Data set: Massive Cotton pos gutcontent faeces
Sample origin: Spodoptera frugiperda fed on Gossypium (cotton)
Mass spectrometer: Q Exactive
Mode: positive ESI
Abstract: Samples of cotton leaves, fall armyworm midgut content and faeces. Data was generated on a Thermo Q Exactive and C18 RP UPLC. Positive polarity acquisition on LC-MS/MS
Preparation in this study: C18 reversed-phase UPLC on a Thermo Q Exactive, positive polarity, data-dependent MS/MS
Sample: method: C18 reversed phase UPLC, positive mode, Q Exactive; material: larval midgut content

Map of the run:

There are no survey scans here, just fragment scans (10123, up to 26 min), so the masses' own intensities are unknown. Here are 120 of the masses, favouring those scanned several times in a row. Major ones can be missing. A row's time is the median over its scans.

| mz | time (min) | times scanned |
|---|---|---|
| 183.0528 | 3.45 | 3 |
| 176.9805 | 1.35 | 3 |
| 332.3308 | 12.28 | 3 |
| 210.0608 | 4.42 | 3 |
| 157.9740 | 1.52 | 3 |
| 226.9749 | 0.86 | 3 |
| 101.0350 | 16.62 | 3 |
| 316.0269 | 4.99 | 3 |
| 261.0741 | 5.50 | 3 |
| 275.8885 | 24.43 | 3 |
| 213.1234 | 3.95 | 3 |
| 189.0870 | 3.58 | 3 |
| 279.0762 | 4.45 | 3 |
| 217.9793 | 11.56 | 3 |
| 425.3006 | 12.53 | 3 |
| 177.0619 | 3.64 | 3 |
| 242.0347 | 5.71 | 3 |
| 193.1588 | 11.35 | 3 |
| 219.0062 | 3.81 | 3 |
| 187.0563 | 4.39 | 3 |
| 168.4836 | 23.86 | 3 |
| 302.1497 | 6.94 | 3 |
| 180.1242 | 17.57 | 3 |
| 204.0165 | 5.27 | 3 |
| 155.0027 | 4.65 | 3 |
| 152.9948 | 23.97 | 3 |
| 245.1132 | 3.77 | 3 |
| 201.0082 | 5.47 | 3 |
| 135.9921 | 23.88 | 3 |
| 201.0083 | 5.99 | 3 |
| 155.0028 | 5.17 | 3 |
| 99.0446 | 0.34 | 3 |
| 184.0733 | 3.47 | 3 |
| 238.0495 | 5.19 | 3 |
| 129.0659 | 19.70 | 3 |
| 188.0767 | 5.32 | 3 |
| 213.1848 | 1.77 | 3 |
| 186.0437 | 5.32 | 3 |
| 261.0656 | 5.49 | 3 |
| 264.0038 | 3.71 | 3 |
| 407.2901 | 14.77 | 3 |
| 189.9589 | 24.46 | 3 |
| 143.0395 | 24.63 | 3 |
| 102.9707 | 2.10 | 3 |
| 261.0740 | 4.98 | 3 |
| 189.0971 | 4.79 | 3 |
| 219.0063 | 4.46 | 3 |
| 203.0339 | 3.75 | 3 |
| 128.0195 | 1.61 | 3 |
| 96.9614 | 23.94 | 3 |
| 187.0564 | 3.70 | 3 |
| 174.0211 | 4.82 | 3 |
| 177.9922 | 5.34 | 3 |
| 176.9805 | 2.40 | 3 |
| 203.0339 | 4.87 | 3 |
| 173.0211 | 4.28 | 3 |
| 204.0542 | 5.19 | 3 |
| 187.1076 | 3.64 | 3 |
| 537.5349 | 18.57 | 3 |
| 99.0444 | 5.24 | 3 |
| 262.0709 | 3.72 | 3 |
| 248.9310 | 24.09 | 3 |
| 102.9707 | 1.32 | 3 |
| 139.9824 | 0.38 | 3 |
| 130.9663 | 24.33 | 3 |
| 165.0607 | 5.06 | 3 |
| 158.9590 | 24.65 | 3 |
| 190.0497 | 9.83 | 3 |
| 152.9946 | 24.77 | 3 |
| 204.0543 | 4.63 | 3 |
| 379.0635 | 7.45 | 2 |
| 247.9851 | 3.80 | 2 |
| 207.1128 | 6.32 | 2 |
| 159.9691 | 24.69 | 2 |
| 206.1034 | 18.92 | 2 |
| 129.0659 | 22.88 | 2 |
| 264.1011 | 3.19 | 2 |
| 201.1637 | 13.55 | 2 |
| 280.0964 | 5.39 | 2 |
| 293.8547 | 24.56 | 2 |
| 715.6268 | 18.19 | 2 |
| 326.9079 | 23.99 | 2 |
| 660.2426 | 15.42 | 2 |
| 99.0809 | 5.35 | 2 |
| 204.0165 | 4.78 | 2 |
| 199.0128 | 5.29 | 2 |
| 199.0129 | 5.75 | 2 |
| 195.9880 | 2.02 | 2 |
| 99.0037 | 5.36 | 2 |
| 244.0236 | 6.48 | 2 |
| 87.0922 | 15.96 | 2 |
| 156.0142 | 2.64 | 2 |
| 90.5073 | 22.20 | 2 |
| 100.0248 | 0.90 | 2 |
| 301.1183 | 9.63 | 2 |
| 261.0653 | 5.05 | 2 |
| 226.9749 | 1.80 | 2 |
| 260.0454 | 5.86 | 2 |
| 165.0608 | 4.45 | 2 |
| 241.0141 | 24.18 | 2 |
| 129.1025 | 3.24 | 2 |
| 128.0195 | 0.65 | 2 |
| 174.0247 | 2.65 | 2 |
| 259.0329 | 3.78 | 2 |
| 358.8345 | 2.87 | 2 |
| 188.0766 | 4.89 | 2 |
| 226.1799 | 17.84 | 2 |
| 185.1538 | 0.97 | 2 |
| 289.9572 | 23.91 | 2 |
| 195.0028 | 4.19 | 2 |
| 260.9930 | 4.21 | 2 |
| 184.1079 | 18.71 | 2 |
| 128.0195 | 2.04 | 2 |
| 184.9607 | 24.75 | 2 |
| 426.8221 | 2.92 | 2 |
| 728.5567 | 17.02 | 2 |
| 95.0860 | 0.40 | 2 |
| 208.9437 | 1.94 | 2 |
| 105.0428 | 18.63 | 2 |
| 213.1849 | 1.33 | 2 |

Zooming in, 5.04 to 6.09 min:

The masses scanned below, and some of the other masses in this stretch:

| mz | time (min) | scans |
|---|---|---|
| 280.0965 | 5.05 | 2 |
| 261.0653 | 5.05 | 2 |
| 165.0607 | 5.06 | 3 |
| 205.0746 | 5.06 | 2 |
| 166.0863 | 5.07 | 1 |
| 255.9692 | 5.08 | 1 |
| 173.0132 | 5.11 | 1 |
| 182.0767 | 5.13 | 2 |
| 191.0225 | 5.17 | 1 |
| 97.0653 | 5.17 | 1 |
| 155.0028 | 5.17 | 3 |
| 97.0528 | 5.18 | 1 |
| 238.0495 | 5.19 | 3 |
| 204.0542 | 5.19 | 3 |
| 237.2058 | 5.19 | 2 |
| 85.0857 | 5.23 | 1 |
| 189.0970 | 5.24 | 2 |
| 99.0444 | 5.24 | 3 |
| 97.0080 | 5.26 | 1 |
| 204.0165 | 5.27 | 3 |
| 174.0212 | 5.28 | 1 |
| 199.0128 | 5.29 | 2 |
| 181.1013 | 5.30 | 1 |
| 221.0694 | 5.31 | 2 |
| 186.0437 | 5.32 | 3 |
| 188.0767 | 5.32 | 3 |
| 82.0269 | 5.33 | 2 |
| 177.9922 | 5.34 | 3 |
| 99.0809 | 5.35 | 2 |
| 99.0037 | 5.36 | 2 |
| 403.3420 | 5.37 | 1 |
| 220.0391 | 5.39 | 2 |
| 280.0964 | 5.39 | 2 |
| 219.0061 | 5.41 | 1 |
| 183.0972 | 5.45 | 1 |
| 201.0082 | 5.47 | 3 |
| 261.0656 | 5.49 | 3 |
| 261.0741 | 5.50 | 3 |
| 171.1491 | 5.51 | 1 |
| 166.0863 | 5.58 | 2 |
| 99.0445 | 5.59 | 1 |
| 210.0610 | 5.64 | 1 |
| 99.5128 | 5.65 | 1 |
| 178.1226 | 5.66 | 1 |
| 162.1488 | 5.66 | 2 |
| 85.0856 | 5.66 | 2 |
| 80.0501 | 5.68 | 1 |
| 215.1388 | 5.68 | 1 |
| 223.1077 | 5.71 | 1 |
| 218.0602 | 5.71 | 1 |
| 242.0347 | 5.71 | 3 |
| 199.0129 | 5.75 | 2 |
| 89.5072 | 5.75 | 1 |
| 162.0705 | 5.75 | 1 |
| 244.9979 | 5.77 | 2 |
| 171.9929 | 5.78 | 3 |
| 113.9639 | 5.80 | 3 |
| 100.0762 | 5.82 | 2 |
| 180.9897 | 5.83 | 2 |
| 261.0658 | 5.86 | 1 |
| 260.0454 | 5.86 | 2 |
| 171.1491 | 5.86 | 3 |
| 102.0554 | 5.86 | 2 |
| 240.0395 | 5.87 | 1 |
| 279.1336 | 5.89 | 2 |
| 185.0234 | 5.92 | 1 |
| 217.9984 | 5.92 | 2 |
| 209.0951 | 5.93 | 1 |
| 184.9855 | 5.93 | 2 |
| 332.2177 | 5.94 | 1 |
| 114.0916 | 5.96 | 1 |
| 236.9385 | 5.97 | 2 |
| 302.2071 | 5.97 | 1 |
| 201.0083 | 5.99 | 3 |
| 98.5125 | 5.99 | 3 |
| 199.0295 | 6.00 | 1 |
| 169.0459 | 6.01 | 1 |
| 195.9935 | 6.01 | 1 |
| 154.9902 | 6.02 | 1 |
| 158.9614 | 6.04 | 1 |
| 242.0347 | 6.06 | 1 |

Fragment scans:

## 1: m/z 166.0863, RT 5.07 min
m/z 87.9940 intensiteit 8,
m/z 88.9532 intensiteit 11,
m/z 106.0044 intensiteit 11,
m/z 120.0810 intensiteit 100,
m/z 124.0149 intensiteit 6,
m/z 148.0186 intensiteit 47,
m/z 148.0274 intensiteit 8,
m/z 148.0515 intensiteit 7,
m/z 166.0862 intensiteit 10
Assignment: Likely formula C9H11NO2 ([M+H]+, ion C9H12NO2+). Likely class: Carboxylic acids and derivatives.
Chance of each structure for C9H11NO2 [M+H]+: 0.45 Phenylalanine, NC(Cc1ccccc1)C(=O)O; 0.55 other
Fragment ions: 166.0862 C9H12NO2+ (precursor); 120.0810 C8H10N+

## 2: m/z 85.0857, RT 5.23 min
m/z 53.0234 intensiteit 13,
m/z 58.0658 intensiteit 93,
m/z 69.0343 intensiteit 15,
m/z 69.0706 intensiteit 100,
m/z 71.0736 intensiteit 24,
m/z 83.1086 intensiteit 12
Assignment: Formula: undetermined. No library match.

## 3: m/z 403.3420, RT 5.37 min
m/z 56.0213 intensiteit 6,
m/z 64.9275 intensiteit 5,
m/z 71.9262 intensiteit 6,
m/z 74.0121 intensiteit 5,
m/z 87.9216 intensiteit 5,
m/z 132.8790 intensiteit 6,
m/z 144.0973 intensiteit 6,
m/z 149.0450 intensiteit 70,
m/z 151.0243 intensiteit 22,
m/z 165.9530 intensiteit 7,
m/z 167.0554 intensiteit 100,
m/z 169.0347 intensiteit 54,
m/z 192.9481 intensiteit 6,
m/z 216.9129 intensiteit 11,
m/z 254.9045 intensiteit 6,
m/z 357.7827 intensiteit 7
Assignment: Likely siloxane background ion.

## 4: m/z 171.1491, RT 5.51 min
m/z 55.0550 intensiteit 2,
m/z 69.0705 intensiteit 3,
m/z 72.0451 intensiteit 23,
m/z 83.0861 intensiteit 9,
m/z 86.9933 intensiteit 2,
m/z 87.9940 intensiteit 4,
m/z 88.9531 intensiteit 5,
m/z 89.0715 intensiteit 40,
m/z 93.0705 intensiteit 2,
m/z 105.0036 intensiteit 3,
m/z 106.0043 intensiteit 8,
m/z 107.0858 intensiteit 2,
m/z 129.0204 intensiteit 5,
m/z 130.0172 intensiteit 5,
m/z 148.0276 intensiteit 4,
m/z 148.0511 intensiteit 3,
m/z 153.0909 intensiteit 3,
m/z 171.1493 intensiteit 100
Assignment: Likely formula C9H18N2O ([M+H]+, ion C9H19N2O+).
Chance of each structure for C9H18N2O [M+H]+: 0.14 3-Cyclohexyl-1,1-dimethylurea, CN(C)C(=O)NC1CCCCC1; 0.86 other
Fragment ions: 171.1493 C9H19N2O+ (precursor); 107.0858 C8H11+; 93.0705 C7H9+; 89.0715 C3H9N2O+; 83.0861 C6H11+; 72.0451 C3H6NO+; 69.0705 C5H9+; 55.0550 C4H7+

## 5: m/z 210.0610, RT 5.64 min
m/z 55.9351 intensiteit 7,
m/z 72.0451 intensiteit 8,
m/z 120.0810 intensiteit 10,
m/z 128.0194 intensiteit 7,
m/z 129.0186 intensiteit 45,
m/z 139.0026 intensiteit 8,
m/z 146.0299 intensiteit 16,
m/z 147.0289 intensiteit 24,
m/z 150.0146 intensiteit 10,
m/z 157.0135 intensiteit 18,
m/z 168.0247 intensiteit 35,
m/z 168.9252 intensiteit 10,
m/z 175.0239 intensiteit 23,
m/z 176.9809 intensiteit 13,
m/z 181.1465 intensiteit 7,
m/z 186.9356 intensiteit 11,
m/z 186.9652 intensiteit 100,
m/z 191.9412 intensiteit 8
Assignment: Ion formula C6H12NO7+; adduct and structure open. Some main peaks are unassigned, so the spectrum may be mixed.

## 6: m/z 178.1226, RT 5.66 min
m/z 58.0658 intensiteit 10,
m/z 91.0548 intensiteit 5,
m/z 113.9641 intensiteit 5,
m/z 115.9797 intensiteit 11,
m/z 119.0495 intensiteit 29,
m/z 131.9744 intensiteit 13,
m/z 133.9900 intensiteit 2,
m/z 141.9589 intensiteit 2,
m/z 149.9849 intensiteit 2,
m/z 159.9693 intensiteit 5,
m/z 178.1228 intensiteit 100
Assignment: Ion formula C11H16NO+; adduct and structure open.
Chance of each structure for C11H16NO [M]+: 0.33 (2-formylphenyl)methyl-trimethylazanium, C[N+](C)(C)Cc1ccccc1C=O; 0.12 trimethyl(phenacyl)azanium, C[N+](C)(C)CC(=O)c1ccccc1; 0.09 (4-formylphenyl)methyl-trimethylazanium, C[N+](C)(C)Cc1ccc(C=O)cc1; 0.04 trimethyl-(4-methylbenzoyl)azanium, Cc1ccc(C(=O)[N+](C)(C)C)cc1; 0.03 (3-formylphenyl)methyl-trimethylazanium, C[N+](C)(C)Cc1cccc(C=O)c1; 0.39 other
Fragment ions: 178.1228 C11H16NO+ (precursor); 119.0495 C8H7O+; 91.0548 C7H7+; 58.0658 C3H8N+

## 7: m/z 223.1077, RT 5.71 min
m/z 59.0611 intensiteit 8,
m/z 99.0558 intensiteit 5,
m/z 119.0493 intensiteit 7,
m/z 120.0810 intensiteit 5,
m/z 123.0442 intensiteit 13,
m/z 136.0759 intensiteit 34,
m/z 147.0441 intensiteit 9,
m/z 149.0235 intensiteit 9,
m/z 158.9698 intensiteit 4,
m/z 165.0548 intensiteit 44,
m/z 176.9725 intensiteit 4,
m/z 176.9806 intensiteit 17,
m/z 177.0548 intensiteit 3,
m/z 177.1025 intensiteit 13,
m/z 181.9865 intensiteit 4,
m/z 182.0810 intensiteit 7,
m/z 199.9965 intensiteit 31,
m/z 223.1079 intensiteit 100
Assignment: Likely formula C11H14N2O3 ([M+H]+, ion C11H15N2O3+). Likely class: Carboxylic acids and derivatives.
Fragment ions: 223.1079 C11H15N2O3+ (precursor); 182.0810 C9H12NO3+; 177.1025 C10H13N2O+; 177.0548 C10H9O3+; 165.0548 C9H9O3+; 149.0235 C8H5O3+; 147.0441 C9H7O2+; 136.0759 C8H10NO+; 123.0442 C7H7O2+; 120.0810 C8H10N+; 119.0493 C8H7O+; 99.0558 C4H7N2O+; 59.0611 C2H7N2+

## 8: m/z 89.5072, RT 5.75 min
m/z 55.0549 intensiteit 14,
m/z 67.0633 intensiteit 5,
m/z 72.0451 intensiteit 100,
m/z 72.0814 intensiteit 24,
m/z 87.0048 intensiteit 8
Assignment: Formula: undetermined. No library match.

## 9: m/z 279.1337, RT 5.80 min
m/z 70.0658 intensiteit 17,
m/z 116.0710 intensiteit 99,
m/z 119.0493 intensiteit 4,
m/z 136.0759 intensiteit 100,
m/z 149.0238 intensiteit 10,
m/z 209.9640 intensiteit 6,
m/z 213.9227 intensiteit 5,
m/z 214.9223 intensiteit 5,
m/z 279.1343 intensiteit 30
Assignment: Likely formula C14H18N2O4 ([M+H]+, ion C14H19N2O4+). Likely class: Carboxylic acids and derivatives.
Fragment ions: 279.1343 C14H19N2O4+ (precursor); 149.0238 C8H5O3+; 136.0759 C8H10NO+; 119.0493 C8H7O+; 116.0710 C5H10NO2+; 70.0658 C4H8N+

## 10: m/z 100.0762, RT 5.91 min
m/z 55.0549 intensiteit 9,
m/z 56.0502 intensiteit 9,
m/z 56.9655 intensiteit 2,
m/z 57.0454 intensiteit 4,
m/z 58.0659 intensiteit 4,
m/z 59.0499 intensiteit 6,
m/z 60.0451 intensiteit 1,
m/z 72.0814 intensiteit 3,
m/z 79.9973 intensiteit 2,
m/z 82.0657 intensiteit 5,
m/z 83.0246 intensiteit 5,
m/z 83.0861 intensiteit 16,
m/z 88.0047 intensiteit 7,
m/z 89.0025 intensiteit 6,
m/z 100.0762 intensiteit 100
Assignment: Tentative composition C5H10NO+. May be an in-source fragment.

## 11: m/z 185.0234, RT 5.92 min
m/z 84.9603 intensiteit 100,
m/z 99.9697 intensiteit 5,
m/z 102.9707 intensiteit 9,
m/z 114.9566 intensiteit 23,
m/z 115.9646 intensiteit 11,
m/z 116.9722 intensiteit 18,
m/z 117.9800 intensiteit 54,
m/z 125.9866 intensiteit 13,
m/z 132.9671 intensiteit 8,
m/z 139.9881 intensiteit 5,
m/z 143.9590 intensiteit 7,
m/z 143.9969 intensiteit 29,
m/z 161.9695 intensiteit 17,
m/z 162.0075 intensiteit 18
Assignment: Likely inorganic or metal-containing ion.

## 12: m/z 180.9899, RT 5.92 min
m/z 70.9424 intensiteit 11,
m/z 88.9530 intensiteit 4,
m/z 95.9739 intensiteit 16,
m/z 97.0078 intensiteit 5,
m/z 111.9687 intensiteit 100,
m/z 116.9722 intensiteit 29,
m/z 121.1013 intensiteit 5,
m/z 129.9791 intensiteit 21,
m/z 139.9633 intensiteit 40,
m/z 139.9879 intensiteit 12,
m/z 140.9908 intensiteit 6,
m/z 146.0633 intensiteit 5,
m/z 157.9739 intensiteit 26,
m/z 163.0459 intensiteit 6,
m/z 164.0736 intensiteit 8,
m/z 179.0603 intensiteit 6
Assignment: Likely inorganic or metal-containing ion.

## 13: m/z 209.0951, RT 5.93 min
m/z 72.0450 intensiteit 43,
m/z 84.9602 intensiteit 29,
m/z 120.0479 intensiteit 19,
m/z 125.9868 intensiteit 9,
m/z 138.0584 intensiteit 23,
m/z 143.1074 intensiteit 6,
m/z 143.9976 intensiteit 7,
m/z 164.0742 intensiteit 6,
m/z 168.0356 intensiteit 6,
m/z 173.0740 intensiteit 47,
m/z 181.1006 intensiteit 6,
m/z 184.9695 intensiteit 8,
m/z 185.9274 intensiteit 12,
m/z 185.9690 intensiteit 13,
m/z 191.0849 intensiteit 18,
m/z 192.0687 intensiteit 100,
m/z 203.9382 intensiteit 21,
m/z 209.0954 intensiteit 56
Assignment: Neutral losses: NH3 to 192.0687, H2O to 191.0849, 2 H2O to 173.0740. Formula candidates: C7H17N2O3S+ 0.63. The first would be C7H16N2O3S as [M+H]+. Under C7H17N2O3S+: fragment formulas: 192.0687 C7H14NO3S+, 191.0849 C7H15N2O2S+, 181.1006 C6H17N2O2S+, 173.0740 C7H13N2OS+, 164.0742 C6H14NO2S+, 138.0584 C4H12NO2S+, 120.0479 C4H10NOS+, 72.0450 C3H6NO+. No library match.

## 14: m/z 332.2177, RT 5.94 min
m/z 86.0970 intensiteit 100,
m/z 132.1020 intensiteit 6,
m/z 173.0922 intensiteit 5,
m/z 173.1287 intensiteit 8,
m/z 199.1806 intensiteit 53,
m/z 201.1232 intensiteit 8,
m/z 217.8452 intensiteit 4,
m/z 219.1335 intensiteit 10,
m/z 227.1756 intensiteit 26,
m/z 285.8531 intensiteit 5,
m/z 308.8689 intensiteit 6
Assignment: Likely formula C15H29N3O5 ([M+H]+, ion C15H30N3O5+). Likely class: Polypeptides.
Chance of each structure for C15H29N3O5 [M+H]+: 0.09 Ile-Ile-Ser, CCC(C)C(N)C(=O)NC(C(=O)NC(CO)C(=O)O)C(C)CC; 0.08 Ile-Leu-Ser, CCC(C)C(N)C(=O)NC(CC(C)C)C(=O)NC(CO)C(=O)O; 0.07 Leu-Ile-Ser, CCC(C)C(NC(=O)C(N)CC(C)C)C(=O)NC(CO)C(=O)O; 0.05 Leu-Leu-Ser, CC(C)CC(N)C(=O)NC(CC(C)C)C(=O)NC(CO)C(=O)O; 0.71 other
Fragment ions: 227.1756 C12H23N2O2+; 201.1232 C9H17N2O3+; 199.1806 C11H23N2O+; 173.1287 C8H17N2O2+; 173.0922 C7H13N2O3+; 132.1020 C6H14NO2+; 86.0970 C5H12N+

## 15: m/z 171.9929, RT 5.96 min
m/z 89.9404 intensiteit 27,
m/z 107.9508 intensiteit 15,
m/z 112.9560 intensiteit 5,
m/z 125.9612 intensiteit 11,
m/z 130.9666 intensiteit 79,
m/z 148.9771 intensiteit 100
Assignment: Likely inorganic or metal-containing ion.

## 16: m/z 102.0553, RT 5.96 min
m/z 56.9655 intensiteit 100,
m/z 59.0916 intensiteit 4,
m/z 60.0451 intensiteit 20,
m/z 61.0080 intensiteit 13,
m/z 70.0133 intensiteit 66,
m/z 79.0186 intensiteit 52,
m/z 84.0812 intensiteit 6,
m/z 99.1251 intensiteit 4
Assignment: Likely formula C4H7NO2 ([M+H]+, ion C4H8NO2+). Some main peaks are unassigned, so the spectrum may be mixed.

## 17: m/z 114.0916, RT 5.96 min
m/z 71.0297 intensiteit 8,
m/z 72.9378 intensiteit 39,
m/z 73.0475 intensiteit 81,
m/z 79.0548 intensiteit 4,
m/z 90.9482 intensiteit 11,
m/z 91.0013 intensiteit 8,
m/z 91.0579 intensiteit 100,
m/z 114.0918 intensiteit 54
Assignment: Tentative composition C6H12NO+. This spectrum alone may not be enough to confirm it. Some main peaks are unassigned, so the spectrum may be mixed.

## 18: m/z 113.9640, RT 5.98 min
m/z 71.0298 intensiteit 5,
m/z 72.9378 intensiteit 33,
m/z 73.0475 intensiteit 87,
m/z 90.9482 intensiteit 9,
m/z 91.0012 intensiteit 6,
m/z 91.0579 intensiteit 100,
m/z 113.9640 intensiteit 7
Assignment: Reads as iron adduct ion (FeC2H4NO+). A better scan would help confirm this.

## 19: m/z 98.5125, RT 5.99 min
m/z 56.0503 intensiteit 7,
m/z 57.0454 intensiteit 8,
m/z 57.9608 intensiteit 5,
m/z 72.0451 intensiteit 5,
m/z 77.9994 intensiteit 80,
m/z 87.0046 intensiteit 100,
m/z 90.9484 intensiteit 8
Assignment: Formula: undetermined. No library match.

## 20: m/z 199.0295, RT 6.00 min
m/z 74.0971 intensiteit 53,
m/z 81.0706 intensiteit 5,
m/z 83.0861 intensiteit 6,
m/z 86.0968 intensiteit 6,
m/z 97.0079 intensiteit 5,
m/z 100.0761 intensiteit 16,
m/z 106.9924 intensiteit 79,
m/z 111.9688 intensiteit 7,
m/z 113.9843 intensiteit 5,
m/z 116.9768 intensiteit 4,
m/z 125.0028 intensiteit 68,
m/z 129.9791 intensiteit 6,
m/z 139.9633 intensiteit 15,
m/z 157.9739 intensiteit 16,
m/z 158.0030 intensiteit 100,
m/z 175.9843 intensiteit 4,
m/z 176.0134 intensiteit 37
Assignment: Formula: undetermined. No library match.

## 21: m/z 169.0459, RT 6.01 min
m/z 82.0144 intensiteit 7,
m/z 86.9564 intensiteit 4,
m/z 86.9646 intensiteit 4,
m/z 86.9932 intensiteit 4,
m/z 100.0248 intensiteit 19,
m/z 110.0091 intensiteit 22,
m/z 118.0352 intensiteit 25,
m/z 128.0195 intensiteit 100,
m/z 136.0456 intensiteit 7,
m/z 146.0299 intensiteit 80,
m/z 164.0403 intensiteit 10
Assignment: Reads as magnesium adduct ion (MgC5H9N2O3+). A better scan would help confirm this.

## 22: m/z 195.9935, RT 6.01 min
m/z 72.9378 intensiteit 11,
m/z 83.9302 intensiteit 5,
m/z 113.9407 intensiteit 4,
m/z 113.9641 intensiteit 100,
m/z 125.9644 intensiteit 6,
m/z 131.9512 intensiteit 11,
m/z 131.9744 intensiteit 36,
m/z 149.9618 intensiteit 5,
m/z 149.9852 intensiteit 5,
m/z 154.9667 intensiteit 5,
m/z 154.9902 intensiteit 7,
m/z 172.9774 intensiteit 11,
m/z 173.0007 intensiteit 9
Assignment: Likely inorganic or metal-containing ion.

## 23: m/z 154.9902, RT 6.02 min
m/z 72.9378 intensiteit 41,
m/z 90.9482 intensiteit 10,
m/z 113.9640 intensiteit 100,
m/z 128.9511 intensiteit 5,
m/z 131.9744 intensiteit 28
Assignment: Likely inorganic or metal-containing ion.

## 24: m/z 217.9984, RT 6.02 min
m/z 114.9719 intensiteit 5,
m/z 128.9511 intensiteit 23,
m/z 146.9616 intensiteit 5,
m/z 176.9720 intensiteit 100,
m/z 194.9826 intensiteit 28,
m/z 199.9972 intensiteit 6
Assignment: Likely inorganic or metal-containing ion.

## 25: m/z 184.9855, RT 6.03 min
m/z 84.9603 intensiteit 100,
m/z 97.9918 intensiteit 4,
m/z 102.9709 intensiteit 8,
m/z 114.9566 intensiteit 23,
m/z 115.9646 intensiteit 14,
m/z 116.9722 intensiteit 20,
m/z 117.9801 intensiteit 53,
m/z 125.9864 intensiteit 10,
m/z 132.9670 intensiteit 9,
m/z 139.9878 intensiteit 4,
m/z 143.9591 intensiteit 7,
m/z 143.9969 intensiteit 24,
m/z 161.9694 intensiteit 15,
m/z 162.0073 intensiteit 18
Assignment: Likely inorganic or metal-containing ion.

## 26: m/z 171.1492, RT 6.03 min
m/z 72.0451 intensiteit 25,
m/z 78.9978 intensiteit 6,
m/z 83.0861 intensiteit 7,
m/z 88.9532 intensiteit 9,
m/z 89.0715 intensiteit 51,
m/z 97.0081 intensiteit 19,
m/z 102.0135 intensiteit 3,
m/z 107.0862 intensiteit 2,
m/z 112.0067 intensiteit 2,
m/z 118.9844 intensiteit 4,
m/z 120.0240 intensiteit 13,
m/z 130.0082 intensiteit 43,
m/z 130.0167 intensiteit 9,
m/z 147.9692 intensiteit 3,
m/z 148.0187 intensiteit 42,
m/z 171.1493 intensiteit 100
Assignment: Tentatively 3-Cyclohexyl-1,1-dimethylurea, CN(C)C(=O)NC1CCCCC1 (C9H18N2O, [M+H]+).

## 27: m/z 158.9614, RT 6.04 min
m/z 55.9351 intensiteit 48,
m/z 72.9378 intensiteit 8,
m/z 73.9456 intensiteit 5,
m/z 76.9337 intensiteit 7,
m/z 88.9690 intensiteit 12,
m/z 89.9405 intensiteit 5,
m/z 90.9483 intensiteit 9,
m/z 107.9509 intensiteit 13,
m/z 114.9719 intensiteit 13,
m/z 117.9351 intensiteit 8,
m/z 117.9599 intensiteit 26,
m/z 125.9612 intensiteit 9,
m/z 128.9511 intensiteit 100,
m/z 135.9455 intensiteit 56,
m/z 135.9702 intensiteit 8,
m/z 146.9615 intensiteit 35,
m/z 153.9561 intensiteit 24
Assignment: Likely salt cluster ion.

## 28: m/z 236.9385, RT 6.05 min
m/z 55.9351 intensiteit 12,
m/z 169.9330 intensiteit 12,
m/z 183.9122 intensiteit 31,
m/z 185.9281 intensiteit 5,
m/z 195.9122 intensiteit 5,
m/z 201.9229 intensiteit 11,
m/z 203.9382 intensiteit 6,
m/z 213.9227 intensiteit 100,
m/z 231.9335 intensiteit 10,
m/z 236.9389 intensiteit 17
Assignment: Likely inorganic or metal-containing ion.

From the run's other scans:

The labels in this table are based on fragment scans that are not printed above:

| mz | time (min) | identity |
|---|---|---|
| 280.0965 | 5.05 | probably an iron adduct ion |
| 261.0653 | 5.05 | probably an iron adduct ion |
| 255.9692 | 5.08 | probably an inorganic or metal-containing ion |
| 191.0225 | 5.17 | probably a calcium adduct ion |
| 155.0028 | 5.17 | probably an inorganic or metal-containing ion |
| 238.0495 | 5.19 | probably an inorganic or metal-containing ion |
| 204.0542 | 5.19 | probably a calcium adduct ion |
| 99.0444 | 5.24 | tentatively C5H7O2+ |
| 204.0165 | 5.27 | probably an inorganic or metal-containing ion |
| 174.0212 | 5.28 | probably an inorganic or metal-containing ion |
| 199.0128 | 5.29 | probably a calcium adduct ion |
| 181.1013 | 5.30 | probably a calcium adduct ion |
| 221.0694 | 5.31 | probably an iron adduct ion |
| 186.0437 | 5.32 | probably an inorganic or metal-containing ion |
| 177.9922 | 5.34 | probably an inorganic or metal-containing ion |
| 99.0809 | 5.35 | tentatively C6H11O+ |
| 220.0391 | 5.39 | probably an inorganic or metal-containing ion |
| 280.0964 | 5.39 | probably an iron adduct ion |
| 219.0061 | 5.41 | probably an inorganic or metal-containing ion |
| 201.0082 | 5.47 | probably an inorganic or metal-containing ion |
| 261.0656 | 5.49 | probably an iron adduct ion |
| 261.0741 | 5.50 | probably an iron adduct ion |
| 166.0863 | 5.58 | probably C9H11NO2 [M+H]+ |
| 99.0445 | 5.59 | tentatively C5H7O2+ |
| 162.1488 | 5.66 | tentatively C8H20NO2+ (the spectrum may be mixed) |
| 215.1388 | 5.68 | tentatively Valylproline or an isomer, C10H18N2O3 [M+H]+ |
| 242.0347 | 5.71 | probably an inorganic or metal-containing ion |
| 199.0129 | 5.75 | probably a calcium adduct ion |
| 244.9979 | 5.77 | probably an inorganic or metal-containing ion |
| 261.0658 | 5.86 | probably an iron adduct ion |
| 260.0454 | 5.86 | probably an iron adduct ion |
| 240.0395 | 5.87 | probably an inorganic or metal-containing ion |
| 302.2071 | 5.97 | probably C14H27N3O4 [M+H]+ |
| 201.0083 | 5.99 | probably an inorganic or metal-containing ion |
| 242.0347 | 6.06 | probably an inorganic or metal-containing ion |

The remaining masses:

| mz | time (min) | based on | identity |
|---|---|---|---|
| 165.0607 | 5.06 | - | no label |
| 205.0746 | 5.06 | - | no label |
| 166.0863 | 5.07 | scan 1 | probably C9H11NO2 [M+H]+ |
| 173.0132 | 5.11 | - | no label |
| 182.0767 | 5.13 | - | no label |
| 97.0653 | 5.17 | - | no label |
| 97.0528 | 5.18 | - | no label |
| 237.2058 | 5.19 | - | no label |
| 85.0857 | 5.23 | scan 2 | no label |
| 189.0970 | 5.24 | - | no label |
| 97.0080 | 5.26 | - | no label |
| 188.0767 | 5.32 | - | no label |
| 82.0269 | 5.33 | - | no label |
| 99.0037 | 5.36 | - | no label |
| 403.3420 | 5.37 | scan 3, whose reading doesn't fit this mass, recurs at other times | no label (perhaps background, or a peak's tail) |
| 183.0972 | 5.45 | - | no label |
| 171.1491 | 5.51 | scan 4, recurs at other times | probably C9H18N2O [M+H]+ (perhaps background, or a peak's tail) |
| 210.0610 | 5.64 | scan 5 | probably C6H12NO7+ (the spectrum may be mixed) |
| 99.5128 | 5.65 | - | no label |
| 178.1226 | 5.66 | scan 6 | C11H16NO+ |
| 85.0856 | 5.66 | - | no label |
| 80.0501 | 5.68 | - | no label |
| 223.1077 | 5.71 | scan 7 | probably C11H14N2O3 [M+H]+ |
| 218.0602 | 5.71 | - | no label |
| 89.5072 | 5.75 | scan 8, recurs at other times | no label (perhaps background, or a peak's tail) |
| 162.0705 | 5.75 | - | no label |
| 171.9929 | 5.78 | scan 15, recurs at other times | probably an inorganic or metal-containing ion (perhaps background, or a peak's tail) |
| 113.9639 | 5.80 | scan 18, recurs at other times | probably an iron adduct ion (perhaps background, or a peak's tail) |
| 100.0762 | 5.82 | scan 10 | tentatively C5H10NO+ |
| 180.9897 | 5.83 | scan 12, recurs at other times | probably an inorganic or metal-containing ion (perhaps background, or a peak's tail) |
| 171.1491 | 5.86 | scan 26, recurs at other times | tentatively 3-Cyclohexyl-1,1-dimethylurea, C9H18N2O [M+H]+ (perhaps background, or a peak's tail) |
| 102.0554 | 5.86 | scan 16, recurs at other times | probably C4H7NO2 [M+H]+ (the spectrum may be mixed) (perhaps background, or a peak's tail) |
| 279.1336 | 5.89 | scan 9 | probably C14H18N2O4 [M+H]+ |
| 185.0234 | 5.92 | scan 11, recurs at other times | probably an inorganic or metal-containing ion (perhaps background, or a peak's tail) |
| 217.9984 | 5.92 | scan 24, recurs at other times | probably an inorganic or metal-containing ion (perhaps background, or a peak's tail) |
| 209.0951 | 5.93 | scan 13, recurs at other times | no label (perhaps background, or a peak's tail) |
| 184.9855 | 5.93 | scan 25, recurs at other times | probably an inorganic or metal-containing ion (perhaps background, or a peak's tail) |
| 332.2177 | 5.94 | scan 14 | probably C15H29N3O5 [M+H]+ |
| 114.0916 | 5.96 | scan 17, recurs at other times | tentatively C6H12NO+ (the spectrum may be mixed) (perhaps background, or a peak's tail) |
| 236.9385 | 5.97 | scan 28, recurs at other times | probably an inorganic or metal-containing ion (perhaps background, or a peak's tail) |
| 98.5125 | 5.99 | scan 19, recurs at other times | no label (perhaps background, or a peak's tail) |
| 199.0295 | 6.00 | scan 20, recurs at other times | no label (perhaps background, or a peak's tail) |
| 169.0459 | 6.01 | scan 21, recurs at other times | probably a magnesium adduct ion (perhaps background, or a peak's tail) |
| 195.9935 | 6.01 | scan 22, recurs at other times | probably an inorganic or metal-containing ion (perhaps background, or a peak's tail) |
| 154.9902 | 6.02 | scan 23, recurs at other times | probably an inorganic or metal-containing ion (perhaps background, or a peak's tail) |
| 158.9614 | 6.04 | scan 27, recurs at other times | probably a salt cluster ion (perhaps background, or a peak's tail) |